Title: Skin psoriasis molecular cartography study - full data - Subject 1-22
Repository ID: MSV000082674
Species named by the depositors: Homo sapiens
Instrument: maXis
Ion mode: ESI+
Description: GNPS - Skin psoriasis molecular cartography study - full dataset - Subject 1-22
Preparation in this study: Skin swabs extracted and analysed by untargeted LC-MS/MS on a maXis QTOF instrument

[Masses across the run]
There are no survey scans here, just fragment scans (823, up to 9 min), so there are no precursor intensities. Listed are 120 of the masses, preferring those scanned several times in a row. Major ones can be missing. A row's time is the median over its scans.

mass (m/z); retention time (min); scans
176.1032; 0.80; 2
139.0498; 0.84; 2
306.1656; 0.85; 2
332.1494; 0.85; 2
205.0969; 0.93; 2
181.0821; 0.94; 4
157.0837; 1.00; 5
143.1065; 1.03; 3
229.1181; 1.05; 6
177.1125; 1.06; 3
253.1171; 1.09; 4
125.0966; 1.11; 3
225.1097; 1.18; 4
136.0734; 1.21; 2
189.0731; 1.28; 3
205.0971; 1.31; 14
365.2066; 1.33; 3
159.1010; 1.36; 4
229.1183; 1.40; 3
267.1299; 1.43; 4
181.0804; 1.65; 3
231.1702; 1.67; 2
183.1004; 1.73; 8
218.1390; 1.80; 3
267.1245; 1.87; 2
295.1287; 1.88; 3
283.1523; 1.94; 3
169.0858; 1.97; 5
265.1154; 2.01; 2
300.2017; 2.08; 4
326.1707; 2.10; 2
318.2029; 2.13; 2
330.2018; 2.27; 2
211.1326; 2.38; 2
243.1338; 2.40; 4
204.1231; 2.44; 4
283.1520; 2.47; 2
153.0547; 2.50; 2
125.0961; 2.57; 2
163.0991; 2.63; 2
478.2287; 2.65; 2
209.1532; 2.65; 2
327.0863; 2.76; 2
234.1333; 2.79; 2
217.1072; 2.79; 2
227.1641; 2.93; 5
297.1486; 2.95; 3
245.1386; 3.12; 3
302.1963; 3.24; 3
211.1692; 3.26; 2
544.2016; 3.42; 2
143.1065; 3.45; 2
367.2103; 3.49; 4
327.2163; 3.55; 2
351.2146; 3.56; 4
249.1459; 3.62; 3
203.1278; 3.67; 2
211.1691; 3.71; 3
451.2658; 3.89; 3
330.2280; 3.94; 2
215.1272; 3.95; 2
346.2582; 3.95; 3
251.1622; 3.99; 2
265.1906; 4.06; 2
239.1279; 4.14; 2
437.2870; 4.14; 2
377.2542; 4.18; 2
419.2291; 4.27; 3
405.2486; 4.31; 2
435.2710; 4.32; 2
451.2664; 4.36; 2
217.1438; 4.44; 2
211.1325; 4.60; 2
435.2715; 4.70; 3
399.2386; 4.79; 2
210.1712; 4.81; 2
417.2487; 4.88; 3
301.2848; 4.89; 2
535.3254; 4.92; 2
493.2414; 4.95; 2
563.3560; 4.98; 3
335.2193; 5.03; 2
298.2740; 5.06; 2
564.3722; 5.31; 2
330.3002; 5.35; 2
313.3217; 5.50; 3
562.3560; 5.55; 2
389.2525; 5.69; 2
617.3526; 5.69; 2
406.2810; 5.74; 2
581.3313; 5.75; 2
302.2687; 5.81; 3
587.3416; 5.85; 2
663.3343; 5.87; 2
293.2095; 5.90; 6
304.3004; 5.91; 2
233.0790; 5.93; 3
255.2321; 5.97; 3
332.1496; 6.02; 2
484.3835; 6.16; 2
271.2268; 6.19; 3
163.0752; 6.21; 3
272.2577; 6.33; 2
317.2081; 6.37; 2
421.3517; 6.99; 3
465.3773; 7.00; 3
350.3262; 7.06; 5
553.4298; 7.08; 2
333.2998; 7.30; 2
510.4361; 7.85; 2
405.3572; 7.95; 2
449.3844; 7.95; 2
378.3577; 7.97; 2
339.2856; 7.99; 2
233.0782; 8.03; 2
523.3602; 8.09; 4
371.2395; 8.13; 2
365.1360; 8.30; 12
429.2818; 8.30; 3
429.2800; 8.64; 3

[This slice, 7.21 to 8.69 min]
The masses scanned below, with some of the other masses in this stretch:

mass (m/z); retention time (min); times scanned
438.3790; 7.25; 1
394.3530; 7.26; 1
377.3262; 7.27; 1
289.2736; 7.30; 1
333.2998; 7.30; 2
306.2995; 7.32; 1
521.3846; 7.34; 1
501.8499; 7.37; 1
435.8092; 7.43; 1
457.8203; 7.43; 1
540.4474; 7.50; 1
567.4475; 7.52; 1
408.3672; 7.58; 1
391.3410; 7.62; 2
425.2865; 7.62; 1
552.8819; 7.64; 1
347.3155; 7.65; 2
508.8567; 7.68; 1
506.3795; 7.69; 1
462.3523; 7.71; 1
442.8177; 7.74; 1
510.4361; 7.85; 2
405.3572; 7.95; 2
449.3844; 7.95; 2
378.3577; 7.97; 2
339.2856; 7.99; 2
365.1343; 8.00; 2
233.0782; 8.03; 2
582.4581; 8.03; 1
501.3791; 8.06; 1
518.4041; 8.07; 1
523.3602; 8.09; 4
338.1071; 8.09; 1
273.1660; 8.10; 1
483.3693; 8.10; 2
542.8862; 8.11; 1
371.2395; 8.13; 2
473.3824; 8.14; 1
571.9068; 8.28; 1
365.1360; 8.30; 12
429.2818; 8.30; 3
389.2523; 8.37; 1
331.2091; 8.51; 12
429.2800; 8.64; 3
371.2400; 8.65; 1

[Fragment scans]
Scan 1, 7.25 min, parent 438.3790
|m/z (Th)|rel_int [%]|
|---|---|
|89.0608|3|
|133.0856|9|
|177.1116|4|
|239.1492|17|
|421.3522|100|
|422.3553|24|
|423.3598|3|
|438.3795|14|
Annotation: C23H52NO6+; most likely C23H48O6 as [M+NH4]+. No structure assigned.
Assigned peaks: m/z 239.1492 C10H23O6+ | m/z 421.3522 C23H49O6+ (NH3 lost) | m/z 438.3795 C23H52NO6+ (precursor)
Chance of each structure for C23H48O6 [M+NH4]+: 2-[2-[2-[2-(2-tridecoxyethoxy)ethoxy]ethoxy]ethoxy]ethanol, CCCCCCCCCCCCCOCCOCCOCCOCCOCCO (0.37) | CCCCCCCCCCC(C)COCCOCCOCCOCCOCCO (in silico) (0.03) | none of these (0.60)

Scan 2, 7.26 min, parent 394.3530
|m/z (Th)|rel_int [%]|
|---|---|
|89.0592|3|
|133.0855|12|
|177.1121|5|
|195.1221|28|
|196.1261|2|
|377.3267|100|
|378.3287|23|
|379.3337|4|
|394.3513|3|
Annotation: C21H48NO5+; most likely C21H44O5 as [M+NH4]+. No structure assigned. Likely class: Organooxygen compounds.
Assigned peaks: m/z 195.1221 C8H19O5+ | m/z 377.3267 C21H45O5+ (NH3 lost) | m/z 394.3513 C21H48NO5+ (precursor)
Chance of each structure for C21H44O5 [M+NH4]+: 2-[2-[2-(2-tridecoxyethoxy)ethoxy]ethoxy]ethanol, CCCCCCCCCCCCCOCCOCCOCCOCCO (0.26) | 2-[2-[2-[2-(11-methyldodecoxy)ethoxy]ethoxy]ethoxy]ethanol, CC(C)CCCCCCCCCCOCCOCCOCCOCCO (0.03) | none of these (0.71)

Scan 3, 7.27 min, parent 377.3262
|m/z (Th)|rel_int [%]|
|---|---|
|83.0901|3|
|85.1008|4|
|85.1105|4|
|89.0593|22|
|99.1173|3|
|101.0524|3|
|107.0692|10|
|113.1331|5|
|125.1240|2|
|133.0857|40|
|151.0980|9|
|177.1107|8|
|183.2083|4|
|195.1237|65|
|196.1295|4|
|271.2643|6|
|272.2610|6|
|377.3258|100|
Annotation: Comes out with scan 2, and the two masses fit one molecule, C21H44O5, as [M+NH4]+ there and [M+H]+ here. Tentatively 2-[2-[2-(2-tridecoxyethoxy)ethoxy]ethoxy]ethanol, CCCCCCCCCCCCCOCCOCCOCCOCCO or a related isomer (C21H44O5, [M+H]+).
Assigned peaks: m/z 85.1008 C6H13+ | m/z 99.1173 C7H15+ | m/z 107.0692 C4H11O3+ | m/z 113.1331 C8H17+ | m/z 195.1237 C8H19O5+ | m/z 271.2643 C17H35O2+ | m/z 377.3258 C21H45O5+ (precursor)

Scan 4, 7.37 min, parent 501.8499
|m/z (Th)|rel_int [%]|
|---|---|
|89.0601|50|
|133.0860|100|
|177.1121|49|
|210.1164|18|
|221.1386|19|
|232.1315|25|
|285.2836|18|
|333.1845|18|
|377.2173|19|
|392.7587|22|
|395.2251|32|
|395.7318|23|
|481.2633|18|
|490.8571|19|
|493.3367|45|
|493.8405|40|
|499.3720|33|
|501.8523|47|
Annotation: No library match. No confident formula. Low-mass fragments fit 89.0601 C4H9O2+. Possible markers: 89.0601 (polyethylene glycol unit).

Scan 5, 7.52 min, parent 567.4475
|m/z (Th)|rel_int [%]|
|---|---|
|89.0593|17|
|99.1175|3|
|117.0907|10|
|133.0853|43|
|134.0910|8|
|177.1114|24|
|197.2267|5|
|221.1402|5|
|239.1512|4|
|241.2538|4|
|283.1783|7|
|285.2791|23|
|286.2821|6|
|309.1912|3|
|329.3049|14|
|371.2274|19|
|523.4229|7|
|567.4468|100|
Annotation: C30H63O9+; most likely C30H62O9 as [M+H]+. No structure assigned.
Assigned peaks: m/z 89.0593 C4H9O2+ | m/z 99.1175 C7H15+ | m/z 117.0907 C6H13O2+ | m/z 133.0853 C6H13O3+ | m/z 177.1114 C8H17O4+ | m/z 197.2267 C14H29+ | m/z 241.2538 C16H33O+ | m/z 285.2791 C18H37O2+ | m/z 309.1912 C14H29O7+ | m/z 329.3049 C20H41O3+ | m/z 371.2274 C16H35O9+ | m/z 523.4229 C28H59O8+ (C2H4O lost) | m/z 567.4468 C30H63O9+ (precursor)
Chance of each structure for C30H62O9 [M+H]+: CCCCCCCCCCCCCCOCCOCCOCCOCCOCCOCCOCCOCCO (0.49) | none of these (0.51)

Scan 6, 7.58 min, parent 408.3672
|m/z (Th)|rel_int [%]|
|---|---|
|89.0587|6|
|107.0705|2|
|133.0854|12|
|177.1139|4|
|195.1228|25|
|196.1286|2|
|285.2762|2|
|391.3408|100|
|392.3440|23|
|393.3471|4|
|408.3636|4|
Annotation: Tentatively 2-[2-[2-(2-tetradecoxyethoxy)ethoxy]ethoxy]ethanol, CCCCCCCCCCCCCCOCCOCCOCCOCCO or a related isomer (C22H46O5, [M+NH4]+).
Assigned peaks: m/z 195.1228 C8H19O5+ | m/z 391.3408 C22H47O5+ (NH3 lost) | m/z 408.3636 C22H50NO5+ (precursor)

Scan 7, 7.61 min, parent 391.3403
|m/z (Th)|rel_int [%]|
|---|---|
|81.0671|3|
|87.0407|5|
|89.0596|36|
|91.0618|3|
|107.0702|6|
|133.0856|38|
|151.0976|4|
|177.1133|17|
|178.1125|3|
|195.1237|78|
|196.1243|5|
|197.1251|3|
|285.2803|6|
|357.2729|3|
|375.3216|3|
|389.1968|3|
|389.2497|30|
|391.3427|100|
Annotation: Elutes with scan 6, and together they fit one molecule, C22H46O5, as [M+NH4]+ there and [M+H]+ here. That would make the ion C22H47O5+.
Assigned peaks: m/z 107.0702 C4H11O3+ | m/z 195.1237 C8H19O5+ | m/z 285.2803 C18H37O2+ | m/z 391.3427 C22H47O5+ (precursor)
Chance of each structure for C22H46O5 [M+H]+: 2-[2-[2-(2-tetradecoxyethoxy)ethoxy]ethoxy]ethanol, CCCCCCCCCCCCCCOCCOCCOCCOCCO (0.48) | none of these (0.52)

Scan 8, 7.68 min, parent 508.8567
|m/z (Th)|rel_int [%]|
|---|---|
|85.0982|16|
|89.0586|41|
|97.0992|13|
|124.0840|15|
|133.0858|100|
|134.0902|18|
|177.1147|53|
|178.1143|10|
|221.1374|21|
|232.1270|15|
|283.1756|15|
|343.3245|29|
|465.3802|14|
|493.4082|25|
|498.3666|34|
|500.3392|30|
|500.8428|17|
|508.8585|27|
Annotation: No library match. No confident formula. Low-mass fragments fit 89.0586 C4H9O2+. Possible markers: 89.0586 (polyethylene glycol unit).

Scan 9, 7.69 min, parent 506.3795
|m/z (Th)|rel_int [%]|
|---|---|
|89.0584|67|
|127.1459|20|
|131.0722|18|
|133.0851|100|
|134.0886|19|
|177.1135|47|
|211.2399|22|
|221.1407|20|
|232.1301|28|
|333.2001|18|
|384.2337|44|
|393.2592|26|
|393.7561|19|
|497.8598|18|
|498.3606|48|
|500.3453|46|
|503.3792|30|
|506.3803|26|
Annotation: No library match. No confident formula. Low-mass fragments fit 89.0584 C4H9O2+. Possible markers: 89.0584 (polyethylene glycol unit).

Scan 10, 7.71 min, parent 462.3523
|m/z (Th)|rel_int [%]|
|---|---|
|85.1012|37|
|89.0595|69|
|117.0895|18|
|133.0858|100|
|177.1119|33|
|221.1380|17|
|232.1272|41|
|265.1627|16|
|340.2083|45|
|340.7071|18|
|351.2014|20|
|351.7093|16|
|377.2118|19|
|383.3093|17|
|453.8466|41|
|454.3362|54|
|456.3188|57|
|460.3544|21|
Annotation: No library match. No confident formula. Low-mass fragments fit 89.0595 C4H9O2+, 85.1012 C6H13+. Possible markers: 89.0595 (polyethylene glycol unit).

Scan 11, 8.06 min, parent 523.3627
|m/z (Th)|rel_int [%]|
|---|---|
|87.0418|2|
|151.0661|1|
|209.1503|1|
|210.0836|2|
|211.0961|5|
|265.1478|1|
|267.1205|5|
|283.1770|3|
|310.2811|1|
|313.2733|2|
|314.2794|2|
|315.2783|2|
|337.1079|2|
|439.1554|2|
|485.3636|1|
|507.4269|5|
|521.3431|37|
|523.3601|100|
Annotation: Tentative composition C28H52NaO7+. A better scan would help confirm this.

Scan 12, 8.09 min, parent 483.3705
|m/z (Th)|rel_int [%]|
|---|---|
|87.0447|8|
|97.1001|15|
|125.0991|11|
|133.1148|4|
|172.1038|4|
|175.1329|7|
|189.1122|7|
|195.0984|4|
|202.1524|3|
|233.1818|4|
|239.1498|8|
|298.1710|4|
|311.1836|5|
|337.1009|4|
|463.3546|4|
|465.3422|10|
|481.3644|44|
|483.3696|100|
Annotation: Tentative composition C28H51O6+. May be an in-source fragment.

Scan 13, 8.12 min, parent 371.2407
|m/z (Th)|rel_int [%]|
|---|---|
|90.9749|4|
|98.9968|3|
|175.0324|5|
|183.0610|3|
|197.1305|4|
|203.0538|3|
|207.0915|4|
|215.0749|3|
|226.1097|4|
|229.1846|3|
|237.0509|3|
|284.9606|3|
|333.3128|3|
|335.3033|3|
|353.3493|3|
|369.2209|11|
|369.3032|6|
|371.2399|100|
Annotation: Tentative composition C18H36NaO6+. A better scan would help confirm this.

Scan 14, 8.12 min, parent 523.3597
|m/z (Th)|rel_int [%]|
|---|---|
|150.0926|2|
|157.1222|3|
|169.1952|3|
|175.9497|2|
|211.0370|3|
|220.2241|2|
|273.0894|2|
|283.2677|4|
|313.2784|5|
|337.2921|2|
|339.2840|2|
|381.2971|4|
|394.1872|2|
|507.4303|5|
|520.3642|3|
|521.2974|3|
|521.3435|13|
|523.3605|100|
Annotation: Tentative composition C28H52NaO7+. A better scan would help confirm this.

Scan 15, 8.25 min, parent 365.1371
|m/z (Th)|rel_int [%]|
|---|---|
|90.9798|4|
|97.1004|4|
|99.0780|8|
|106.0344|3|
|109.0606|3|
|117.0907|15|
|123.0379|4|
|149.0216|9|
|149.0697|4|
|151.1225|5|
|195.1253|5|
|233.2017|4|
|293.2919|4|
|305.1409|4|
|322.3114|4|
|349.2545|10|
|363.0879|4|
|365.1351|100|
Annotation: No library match. No confident formula. Low-mass fragments fit 151.1225 C9H15N2+, 97.1004 C7H13+.

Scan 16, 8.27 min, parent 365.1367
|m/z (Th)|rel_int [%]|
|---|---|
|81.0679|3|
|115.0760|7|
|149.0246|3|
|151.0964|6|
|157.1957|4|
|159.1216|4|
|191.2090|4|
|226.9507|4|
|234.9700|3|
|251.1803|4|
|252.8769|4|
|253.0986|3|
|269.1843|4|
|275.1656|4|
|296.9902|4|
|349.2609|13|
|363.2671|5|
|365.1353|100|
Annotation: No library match. No confident formula. Low-mass fragments fit 157.1957 C11H25+, 115.0760 C6H11O2+.

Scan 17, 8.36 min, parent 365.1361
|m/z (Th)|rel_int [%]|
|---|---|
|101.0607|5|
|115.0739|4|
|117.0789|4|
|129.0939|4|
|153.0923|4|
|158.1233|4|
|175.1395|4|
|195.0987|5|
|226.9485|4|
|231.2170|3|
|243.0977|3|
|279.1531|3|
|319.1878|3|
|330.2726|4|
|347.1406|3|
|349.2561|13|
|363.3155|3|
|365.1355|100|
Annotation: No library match. No confident formula. Low-mass fragments fit 101.0607 C5H9O2+.

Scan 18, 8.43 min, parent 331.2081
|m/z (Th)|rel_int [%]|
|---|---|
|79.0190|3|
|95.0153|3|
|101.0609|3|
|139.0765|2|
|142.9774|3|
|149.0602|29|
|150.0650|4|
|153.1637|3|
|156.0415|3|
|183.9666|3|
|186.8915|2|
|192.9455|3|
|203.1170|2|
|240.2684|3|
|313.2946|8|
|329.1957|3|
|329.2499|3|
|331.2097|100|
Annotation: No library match. No confident formula. Low-mass fragments fit 153.1637 C11H21+.

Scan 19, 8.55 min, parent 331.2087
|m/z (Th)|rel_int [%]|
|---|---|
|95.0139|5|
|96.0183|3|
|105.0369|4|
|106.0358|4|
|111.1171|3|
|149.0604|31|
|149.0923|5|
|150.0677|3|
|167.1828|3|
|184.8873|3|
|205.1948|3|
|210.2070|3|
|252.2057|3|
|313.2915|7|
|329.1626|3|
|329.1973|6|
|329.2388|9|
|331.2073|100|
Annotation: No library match. No confident formula. Low-mass fragments fit 111.1171 C8H15+, 96.0183 C3H2N3O+, 95.0139 C5H3O2+.

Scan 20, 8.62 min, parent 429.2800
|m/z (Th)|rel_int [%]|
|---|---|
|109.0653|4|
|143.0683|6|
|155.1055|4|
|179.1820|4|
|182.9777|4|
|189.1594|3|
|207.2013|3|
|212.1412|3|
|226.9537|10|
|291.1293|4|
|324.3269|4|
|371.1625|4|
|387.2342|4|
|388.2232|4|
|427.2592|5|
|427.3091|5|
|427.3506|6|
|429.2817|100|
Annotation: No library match. No confident formula. Precursor loses C3H6 to 387.2342. Low-mass fragments fit 109.0653 C7H9O+.

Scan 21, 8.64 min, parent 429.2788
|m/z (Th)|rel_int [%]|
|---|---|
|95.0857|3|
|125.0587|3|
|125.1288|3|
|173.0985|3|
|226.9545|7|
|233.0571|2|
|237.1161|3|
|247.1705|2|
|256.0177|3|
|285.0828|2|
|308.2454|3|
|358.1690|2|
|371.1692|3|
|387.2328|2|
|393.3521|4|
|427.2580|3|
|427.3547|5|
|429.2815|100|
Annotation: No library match. No confident formula. Precursor loses C3H6 to 387.2328. Low-mass fragments fit 95.0857 C7H11+.

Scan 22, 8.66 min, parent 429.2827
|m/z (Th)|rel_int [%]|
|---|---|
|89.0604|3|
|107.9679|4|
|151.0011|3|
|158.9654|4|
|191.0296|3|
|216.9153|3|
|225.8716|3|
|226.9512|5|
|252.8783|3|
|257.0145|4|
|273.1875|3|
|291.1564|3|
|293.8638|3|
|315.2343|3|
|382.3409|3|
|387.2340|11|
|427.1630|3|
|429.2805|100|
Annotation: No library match. No confident formula. Precursor loses C3H6 to 387.2340. Low-mass fragments fit 89.0604 C4H9O2+. Possible markers: 89.0604 (polyethylene glycol unit).

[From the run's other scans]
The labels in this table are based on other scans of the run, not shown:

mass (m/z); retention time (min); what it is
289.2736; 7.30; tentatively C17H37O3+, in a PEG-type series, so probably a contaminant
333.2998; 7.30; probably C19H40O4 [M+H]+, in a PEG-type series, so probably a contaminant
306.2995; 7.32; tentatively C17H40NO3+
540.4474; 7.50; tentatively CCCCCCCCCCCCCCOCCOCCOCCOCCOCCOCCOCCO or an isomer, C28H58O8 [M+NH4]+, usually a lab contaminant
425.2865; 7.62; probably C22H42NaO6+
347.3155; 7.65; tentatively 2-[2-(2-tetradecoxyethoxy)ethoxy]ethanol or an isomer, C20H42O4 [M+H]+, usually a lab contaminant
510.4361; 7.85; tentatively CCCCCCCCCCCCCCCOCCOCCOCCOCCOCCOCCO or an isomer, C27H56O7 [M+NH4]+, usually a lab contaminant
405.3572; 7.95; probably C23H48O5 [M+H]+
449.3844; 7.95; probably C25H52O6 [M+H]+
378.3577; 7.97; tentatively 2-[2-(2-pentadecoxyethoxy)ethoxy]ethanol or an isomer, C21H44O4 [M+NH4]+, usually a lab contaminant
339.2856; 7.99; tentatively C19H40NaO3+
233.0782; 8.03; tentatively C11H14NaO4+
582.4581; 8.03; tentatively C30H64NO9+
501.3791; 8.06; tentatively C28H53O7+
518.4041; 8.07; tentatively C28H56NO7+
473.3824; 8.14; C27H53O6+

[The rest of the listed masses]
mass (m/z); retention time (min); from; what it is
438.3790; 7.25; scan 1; probably C23H48O6 [M+NH4]+
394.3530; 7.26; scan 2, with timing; probably [M+NH4]+ of the molecule that gives 377.3262 (C21H44O5), usually a lab contaminant
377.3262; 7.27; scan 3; tentatively 2-[2-[2-(2-tridecoxyethoxy)ethoxy]ethoxy]ethanol or an isomer, C21H44O5 [M+H]+, usually a lab contaminant
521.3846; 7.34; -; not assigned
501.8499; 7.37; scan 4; not assigned
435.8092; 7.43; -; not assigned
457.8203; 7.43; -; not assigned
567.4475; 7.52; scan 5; probably C30H62O9 [M+H]+
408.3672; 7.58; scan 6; tentatively 2-[2-[2-(2-tetradecoxyethoxy)ethoxy]ethoxy]ethanol or an isomer, C22H46O5 [M+NH4]+, usually a lab contaminant
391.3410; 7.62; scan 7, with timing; probably [M+H]+ of the molecule that gives 408.3672 (C22H46O5), usually a lab contaminant
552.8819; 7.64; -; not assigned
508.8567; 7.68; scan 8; not assigned
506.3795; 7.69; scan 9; not assigned
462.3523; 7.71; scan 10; not assigned
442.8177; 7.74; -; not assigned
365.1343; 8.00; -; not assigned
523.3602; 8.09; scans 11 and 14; tentatively C28H52NaO7+
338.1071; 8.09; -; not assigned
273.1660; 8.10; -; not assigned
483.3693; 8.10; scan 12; tentatively C28H51O6+
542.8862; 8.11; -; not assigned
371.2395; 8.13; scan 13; tentatively C18H36NaO6+
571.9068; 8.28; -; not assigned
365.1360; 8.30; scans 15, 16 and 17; not assigned
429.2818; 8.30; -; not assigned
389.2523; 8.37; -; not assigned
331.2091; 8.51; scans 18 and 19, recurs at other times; not assigned (perhaps background, or a peak's tail)
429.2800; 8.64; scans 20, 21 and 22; not assigned
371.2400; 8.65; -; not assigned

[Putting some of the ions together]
- At 7.27 min, 2 masses probably come from one molecule, tentatively 2-[2-[2-(2-tridecoxyethoxy)ethoxy]ethoxy]ethanol or an isomer (C21H44O5), usually a lab contaminant: 377.3262 [M+H]+ and 394.3530 [M+NH4]+.
- At 7.58 min, 2 masses probably come from one molecule, tentatively 2-[2-[2-(2-tetradecoxyethoxy)ethoxy]ethoxy]ethanol or an isomer (C22H46O5), usually a lab contaminant: 408.3672 [M+NH4]+ and 391.3410 [M+H]+.